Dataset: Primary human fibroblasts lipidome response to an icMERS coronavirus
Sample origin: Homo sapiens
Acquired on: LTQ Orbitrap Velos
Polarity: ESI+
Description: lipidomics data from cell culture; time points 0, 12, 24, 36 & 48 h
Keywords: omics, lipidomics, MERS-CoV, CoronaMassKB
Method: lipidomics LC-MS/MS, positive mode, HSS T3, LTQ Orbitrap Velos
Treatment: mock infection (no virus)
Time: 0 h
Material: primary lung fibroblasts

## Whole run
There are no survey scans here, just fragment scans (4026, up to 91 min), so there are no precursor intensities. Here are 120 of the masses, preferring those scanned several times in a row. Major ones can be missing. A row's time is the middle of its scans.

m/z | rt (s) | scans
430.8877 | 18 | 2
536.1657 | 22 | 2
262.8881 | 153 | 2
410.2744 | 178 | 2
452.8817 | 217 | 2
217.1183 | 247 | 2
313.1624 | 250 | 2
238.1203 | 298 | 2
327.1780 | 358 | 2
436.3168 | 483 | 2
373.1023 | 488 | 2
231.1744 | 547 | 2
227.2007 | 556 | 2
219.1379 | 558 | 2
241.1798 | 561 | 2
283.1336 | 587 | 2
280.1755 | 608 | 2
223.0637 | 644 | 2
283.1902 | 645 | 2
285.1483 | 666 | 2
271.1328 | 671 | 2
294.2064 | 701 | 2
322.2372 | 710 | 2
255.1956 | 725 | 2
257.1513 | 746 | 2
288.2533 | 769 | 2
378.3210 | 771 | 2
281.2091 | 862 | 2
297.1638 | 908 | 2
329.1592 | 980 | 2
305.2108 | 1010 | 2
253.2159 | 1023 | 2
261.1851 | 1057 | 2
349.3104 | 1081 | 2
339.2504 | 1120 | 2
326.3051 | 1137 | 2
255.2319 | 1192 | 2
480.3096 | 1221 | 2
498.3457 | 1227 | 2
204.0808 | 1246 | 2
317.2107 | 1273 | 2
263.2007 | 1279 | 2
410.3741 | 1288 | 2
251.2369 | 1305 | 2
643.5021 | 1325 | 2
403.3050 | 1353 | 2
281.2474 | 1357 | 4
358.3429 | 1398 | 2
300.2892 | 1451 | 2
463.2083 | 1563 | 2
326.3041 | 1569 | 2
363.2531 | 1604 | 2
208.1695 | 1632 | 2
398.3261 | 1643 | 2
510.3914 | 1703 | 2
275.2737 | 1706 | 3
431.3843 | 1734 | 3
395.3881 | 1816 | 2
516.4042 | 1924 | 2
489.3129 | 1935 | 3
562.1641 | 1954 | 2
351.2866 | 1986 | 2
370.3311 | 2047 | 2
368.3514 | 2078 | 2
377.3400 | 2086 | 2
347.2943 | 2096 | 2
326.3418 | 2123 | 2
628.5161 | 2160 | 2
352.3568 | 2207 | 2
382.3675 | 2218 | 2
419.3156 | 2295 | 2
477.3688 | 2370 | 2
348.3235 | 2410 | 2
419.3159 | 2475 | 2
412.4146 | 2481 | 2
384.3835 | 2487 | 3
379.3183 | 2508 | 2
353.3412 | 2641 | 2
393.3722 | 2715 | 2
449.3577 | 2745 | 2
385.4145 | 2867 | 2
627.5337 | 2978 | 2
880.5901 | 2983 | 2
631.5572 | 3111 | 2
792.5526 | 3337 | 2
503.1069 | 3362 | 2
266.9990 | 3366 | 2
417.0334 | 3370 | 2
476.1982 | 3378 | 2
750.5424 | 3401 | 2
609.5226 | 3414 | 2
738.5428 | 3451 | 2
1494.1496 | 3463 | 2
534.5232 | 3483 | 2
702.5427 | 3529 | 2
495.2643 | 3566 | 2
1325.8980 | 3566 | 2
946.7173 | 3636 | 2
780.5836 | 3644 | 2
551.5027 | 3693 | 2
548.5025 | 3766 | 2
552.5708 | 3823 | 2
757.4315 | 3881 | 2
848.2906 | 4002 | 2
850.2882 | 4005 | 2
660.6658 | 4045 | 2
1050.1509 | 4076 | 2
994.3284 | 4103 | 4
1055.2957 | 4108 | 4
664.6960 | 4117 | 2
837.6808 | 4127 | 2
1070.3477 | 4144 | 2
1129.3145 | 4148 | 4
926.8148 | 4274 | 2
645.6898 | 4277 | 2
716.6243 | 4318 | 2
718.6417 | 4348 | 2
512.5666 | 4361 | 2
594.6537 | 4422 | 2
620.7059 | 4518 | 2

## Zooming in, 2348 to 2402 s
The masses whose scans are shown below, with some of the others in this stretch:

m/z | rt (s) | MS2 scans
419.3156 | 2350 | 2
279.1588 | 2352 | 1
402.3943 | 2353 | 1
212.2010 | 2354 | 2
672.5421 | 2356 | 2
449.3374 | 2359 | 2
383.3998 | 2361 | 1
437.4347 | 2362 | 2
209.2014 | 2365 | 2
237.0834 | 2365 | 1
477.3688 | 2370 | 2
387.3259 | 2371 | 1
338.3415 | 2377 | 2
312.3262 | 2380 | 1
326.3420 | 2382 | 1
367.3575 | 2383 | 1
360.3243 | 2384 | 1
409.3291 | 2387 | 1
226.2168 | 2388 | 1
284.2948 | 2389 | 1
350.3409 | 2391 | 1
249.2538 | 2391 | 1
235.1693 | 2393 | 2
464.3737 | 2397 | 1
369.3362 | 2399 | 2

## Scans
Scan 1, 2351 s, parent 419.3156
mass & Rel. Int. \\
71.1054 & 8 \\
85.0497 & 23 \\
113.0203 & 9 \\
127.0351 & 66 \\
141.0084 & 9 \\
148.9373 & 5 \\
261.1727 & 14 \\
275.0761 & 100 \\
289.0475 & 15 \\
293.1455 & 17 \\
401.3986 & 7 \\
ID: Ion formula C26H43O4+; adduct and structure open. A better scan would help confirm this. Much of the strong signal is not assigned to this ion.

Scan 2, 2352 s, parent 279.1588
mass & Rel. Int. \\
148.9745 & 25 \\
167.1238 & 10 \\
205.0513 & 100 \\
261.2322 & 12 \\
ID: Ion formula C16H23O4+; adduct and structure open. A better scan would help confirm this. Much of the strong signal is not assigned to this ion.

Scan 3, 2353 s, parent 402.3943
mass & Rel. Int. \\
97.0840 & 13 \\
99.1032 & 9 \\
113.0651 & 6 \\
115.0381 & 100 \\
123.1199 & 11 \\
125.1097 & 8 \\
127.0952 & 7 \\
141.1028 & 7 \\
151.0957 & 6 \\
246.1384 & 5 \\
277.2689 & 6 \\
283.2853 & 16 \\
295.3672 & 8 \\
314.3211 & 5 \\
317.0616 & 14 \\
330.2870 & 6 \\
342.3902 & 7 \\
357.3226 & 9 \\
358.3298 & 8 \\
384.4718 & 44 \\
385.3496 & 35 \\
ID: Best ion formula, uncertain: C24H52NO3+.

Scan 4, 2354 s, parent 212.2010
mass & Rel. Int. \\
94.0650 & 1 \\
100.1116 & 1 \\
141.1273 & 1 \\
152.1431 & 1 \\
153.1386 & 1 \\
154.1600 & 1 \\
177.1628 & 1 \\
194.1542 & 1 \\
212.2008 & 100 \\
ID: Best ion formula, uncertain: C13H26NO+. A better scan would help confirm this. Estimated probability 0.85.
Annotated peaks:
- 94.0650 = C6H8N+
- 100.1116 = C6H14N+
- 141.1273 = C9H17O+ (loss of C4H9N)
- 152.1431 = C10H18N+ (loss of C3H8O)
- 177.1628 = C13H21+ (loss of H2O + NH3)
- 212.2008 = C13H26NO+ (precursor)

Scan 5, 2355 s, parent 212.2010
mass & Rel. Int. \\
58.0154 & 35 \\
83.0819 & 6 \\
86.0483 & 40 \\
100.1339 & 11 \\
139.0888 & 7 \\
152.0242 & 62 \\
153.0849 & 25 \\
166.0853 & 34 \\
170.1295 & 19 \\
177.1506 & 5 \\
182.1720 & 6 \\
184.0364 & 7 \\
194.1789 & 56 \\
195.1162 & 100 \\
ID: Best ion formula, uncertain: C13H26NO+. A better scan would help confirm this. Much of the strong signal is not assigned to this ion.

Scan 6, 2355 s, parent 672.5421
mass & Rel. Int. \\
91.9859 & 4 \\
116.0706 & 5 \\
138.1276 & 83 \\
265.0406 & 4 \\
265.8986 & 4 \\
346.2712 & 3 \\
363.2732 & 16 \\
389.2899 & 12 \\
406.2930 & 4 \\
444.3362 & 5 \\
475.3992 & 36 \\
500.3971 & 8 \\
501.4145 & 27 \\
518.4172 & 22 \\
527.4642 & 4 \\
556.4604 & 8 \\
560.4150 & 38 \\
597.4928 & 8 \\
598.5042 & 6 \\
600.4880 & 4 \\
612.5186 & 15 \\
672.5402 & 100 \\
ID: Small ions: 138.1276 C9H16N+, 116.0706 C5H10NO2+. Tentative formulas, best first: C38H74NO8+, score 0.15. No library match.

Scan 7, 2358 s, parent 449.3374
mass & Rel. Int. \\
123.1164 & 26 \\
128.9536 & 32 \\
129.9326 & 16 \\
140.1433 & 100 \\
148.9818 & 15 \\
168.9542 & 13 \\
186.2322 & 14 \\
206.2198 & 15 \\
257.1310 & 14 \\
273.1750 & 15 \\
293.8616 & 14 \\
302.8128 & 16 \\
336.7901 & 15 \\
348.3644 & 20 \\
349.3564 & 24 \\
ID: Best ion formula, uncertain: C26H45N2O4+.

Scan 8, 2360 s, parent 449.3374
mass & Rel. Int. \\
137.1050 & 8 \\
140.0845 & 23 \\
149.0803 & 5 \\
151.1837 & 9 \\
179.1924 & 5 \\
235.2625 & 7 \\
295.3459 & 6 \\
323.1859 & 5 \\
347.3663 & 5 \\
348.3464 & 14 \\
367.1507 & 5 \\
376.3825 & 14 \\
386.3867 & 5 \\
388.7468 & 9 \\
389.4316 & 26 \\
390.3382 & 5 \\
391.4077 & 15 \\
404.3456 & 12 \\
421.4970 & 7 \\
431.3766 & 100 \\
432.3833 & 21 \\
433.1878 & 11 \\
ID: Best ion formula, uncertain: C26H45N2O4+. A better scan would help confirm this. Much of the strong signal is not assigned to this ion.

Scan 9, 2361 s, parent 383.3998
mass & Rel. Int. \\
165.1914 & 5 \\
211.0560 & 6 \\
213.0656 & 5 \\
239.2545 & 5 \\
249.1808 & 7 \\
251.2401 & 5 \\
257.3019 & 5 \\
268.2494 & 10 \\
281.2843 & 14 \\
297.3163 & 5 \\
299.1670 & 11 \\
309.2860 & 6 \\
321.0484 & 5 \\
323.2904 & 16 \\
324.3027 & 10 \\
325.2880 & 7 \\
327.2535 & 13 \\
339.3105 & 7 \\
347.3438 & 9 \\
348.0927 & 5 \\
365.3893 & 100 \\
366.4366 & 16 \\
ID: Best ion formula, uncertain: C24H51N2O+. Estimated probability 0.62.
Annotated peaks:
- 281.2843 = C19H37O+
- 365.3893 = C24H49N2+ (loss of H2O)

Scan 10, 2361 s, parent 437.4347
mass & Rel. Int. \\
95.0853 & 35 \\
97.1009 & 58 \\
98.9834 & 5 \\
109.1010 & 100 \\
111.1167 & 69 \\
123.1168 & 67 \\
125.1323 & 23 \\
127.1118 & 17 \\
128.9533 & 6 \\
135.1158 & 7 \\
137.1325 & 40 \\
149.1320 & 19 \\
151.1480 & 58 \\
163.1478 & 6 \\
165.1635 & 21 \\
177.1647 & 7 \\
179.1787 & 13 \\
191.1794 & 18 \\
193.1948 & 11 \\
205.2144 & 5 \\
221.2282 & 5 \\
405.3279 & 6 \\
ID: Ion C29H57O2+, likely [M+H]+ of C29H56O2; structure open. Estimated probability 0.85.
Annotated peaks:
- 95.0853 = C7H11+
- 97.1009 = C7H13+
- 109.1010 = C8H13+
- 111.1167 = C8H15+
- 123.1168 = C9H15+
- 125.1323 = C9H17+
- 127.1118 = C8H15O+
- 135.1158 = C10H15+
- 137.1325 = C10H17+
- 149.1320 = C11H17+
- 151.1480 = C11H19+
- 163.1478 = C12H19+
- 165.1635 = C12H21+
- 179.1787 = C13H23+
- 191.1794 = C14H23+
- 193.1948 = C14H25+

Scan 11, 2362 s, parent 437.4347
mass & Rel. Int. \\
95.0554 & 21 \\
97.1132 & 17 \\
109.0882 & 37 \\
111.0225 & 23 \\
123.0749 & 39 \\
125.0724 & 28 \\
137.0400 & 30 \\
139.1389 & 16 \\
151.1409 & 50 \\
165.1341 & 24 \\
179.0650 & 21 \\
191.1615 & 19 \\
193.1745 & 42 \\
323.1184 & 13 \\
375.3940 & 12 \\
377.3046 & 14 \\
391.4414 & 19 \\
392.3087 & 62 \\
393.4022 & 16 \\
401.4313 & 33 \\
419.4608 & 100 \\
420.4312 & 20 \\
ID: Ion formula C29H57O2+; adduct and structure open. A better scan would help confirm this. Much of the strong signal is not assigned to this ion.

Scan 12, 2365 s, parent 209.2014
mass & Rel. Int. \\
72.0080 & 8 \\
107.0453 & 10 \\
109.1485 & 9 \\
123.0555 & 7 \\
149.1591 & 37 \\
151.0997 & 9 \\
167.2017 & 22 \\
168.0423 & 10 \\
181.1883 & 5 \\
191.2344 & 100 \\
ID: Ion formula C13H25N2+; adduct and structure open. A better scan would help confirm this. Much of the strong signal is not assigned to this ion.

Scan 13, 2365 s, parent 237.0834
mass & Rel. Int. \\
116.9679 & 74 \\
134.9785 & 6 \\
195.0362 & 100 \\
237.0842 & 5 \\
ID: Likely inorganic or metal-containing ion. Estimated probability 0.93.

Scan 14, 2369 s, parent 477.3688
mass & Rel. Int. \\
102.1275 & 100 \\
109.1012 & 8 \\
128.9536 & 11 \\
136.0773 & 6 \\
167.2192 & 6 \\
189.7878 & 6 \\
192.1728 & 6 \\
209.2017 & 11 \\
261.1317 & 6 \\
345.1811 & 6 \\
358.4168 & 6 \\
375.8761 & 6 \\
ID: Small ions: 109.1012 C8H13+, 102.1275 C6H16N+. Tentative formulas, best first: C28H49N2O4+, score 0.37. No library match.

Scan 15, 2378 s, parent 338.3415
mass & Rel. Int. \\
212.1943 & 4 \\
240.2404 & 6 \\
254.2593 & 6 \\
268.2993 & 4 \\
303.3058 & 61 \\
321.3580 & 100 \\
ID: Best ion formula, uncertain: C22H44NO+. Much of the strong signal is not assigned to this ion.

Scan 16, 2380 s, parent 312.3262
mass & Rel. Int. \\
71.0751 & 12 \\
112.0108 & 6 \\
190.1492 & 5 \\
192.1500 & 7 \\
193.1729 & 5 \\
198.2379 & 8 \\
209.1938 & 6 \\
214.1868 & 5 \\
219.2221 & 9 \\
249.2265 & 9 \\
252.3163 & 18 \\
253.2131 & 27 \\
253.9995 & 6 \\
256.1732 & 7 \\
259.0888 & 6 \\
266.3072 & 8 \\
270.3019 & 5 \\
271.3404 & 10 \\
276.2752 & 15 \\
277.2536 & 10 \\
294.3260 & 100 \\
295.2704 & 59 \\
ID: Ion formula C20H42NO+; adduct and structure open. A better scan would help confirm this. Much of the strong signal is not assigned to this ion.

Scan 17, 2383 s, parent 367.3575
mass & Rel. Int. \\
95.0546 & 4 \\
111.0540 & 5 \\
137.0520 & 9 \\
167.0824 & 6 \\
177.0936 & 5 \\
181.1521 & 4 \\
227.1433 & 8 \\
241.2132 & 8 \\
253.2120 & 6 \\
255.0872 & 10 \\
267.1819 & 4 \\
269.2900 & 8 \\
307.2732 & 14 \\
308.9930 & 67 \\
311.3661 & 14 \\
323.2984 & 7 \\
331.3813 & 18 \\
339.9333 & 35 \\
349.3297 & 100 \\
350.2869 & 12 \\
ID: Best ion formula, uncertain: C24H47O2+. A better scan would help confirm this. Much of the strong signal is not assigned to this ion.

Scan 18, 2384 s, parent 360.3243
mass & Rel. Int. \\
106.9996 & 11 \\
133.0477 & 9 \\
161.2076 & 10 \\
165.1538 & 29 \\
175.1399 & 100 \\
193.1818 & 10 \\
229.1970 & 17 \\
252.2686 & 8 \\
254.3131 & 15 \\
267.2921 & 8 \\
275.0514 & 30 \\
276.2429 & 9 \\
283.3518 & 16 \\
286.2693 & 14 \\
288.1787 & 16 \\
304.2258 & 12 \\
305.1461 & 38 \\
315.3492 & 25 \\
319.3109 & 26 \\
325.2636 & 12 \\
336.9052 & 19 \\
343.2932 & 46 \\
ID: Best ion formula, uncertain: C22H43NNaO+. Another ion of the same compound would help confirm this. Much of the strong signal is not assigned to this ion.

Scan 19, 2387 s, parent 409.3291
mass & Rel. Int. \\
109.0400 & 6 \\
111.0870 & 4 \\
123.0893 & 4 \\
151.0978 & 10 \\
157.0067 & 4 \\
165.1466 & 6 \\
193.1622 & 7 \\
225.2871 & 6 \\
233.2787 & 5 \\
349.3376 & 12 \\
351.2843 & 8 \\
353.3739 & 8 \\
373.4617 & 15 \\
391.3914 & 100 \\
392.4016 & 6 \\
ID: Small ions: 151.0978 C7H11N4+, 109.0400 C5H5N2O+. No confident formula. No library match.

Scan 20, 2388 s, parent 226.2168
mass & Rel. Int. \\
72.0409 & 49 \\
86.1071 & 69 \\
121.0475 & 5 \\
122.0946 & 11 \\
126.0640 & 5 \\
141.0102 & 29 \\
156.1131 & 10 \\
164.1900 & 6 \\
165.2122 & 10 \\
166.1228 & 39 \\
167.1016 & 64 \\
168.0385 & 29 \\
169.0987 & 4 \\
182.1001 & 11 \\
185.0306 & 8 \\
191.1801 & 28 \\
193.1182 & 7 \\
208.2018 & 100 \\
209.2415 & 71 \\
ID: Precursor loses H2O + NH3 to 191.1801. No confident formula. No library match.

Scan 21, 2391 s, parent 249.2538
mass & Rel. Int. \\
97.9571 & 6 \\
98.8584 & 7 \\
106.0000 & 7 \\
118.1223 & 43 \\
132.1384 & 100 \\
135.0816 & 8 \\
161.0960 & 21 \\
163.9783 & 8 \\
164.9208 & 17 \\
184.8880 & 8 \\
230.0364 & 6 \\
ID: Small ions: 132.1384 C7H18NO+, 118.1223 C6H16NO+. No confident formula. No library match.

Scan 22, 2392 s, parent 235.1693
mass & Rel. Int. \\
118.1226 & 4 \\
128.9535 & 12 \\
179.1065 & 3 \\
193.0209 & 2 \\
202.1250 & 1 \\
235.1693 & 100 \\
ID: Precursor loses C4H8 to 179.1065. No confident formula. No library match.

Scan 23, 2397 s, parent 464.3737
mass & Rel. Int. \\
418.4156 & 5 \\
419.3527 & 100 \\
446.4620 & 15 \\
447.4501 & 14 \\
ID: Precursor loses CH3NO to 419.3527. Tentative formulas, best first: C28H50NO4+, score 0.28. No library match.

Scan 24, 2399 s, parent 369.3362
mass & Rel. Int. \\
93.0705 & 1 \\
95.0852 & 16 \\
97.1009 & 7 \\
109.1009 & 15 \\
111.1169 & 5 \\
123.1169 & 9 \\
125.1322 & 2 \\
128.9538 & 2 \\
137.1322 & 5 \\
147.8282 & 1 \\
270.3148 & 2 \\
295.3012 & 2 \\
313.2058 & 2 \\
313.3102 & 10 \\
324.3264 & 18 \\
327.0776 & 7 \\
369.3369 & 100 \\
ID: Ion formula C23H45O3+; adduct and structure open. Estimated probability 0.96.
Annotated peaks:
- 93.0705 = C7H9+
- 95.0852 = C7H11+
- 97.1009 = C7H13+
- 109.1009 = C8H13+
- 111.1169 = C8H15+
- 123.1169 = C9H15+
- 125.1322 = C9H17+
- 137.1322 = C10H17+
- 313.3102 = C20H41O2+ (loss of C3H4O)
- 369.3369 = C23H45O3+ (precursor)

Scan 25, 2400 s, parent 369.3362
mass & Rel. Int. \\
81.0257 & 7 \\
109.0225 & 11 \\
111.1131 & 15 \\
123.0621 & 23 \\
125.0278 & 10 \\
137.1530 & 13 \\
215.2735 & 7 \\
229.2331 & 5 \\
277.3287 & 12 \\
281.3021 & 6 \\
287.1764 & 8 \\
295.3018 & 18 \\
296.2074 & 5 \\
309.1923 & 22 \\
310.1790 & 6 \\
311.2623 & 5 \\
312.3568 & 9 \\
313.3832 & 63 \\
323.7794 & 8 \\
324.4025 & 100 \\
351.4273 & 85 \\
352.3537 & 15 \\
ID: Ion formula C23H45O3+; adduct and structure open. A better scan would help confirm this. Much of the strong signal is not assigned to this ion.

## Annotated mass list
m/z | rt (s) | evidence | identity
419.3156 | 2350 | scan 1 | probably C26H43O4+ (the spectrum may be mixed)
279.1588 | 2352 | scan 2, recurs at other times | probably C16H23O4+ (the spectrum may be mixed) (perhaps background, or a peak's tail)
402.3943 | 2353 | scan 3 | tentatively C24H52NO3+
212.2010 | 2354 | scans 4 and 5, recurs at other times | tentatively C13H26NO+ (perhaps background, or a peak's tail)
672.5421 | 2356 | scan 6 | unassigned
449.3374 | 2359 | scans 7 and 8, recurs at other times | tentatively C26H45N2O4+ (perhaps background, or a peak's tail)
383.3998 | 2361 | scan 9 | tentatively C24H51N2O+
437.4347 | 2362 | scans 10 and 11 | probably C29H56O2 [M+H]+
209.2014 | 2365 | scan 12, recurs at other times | probably C13H25N2+ (the spectrum may be mixed) (perhaps background, or a peak's tail)
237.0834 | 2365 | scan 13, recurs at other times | probably an inorganic or metal-containing ion (perhaps background, or a peak's tail)
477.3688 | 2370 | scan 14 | unassigned
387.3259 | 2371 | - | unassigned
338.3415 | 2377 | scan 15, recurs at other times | tentatively C22H44NO+ (the spectrum may be mixed) (perhaps background, or a peak's tail)
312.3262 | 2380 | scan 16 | probably C20H42NO+ (the spectrum may be mixed)
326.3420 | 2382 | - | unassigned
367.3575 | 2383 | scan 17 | tentatively C24H47O2+ (the spectrum may be mixed)
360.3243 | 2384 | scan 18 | tentatively C22H43NNaO+ (the spectrum may be mixed)
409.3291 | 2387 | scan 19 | unassigned
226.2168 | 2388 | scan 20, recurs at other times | unassigned (perhaps background, or a peak's tail)
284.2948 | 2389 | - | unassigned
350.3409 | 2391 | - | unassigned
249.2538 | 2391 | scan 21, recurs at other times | unassigned (perhaps background, or a peak's tail)
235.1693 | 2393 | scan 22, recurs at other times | unassigned (perhaps background, or a peak's tail)
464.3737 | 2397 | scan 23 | unassigned
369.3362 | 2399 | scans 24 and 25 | C23H45O3+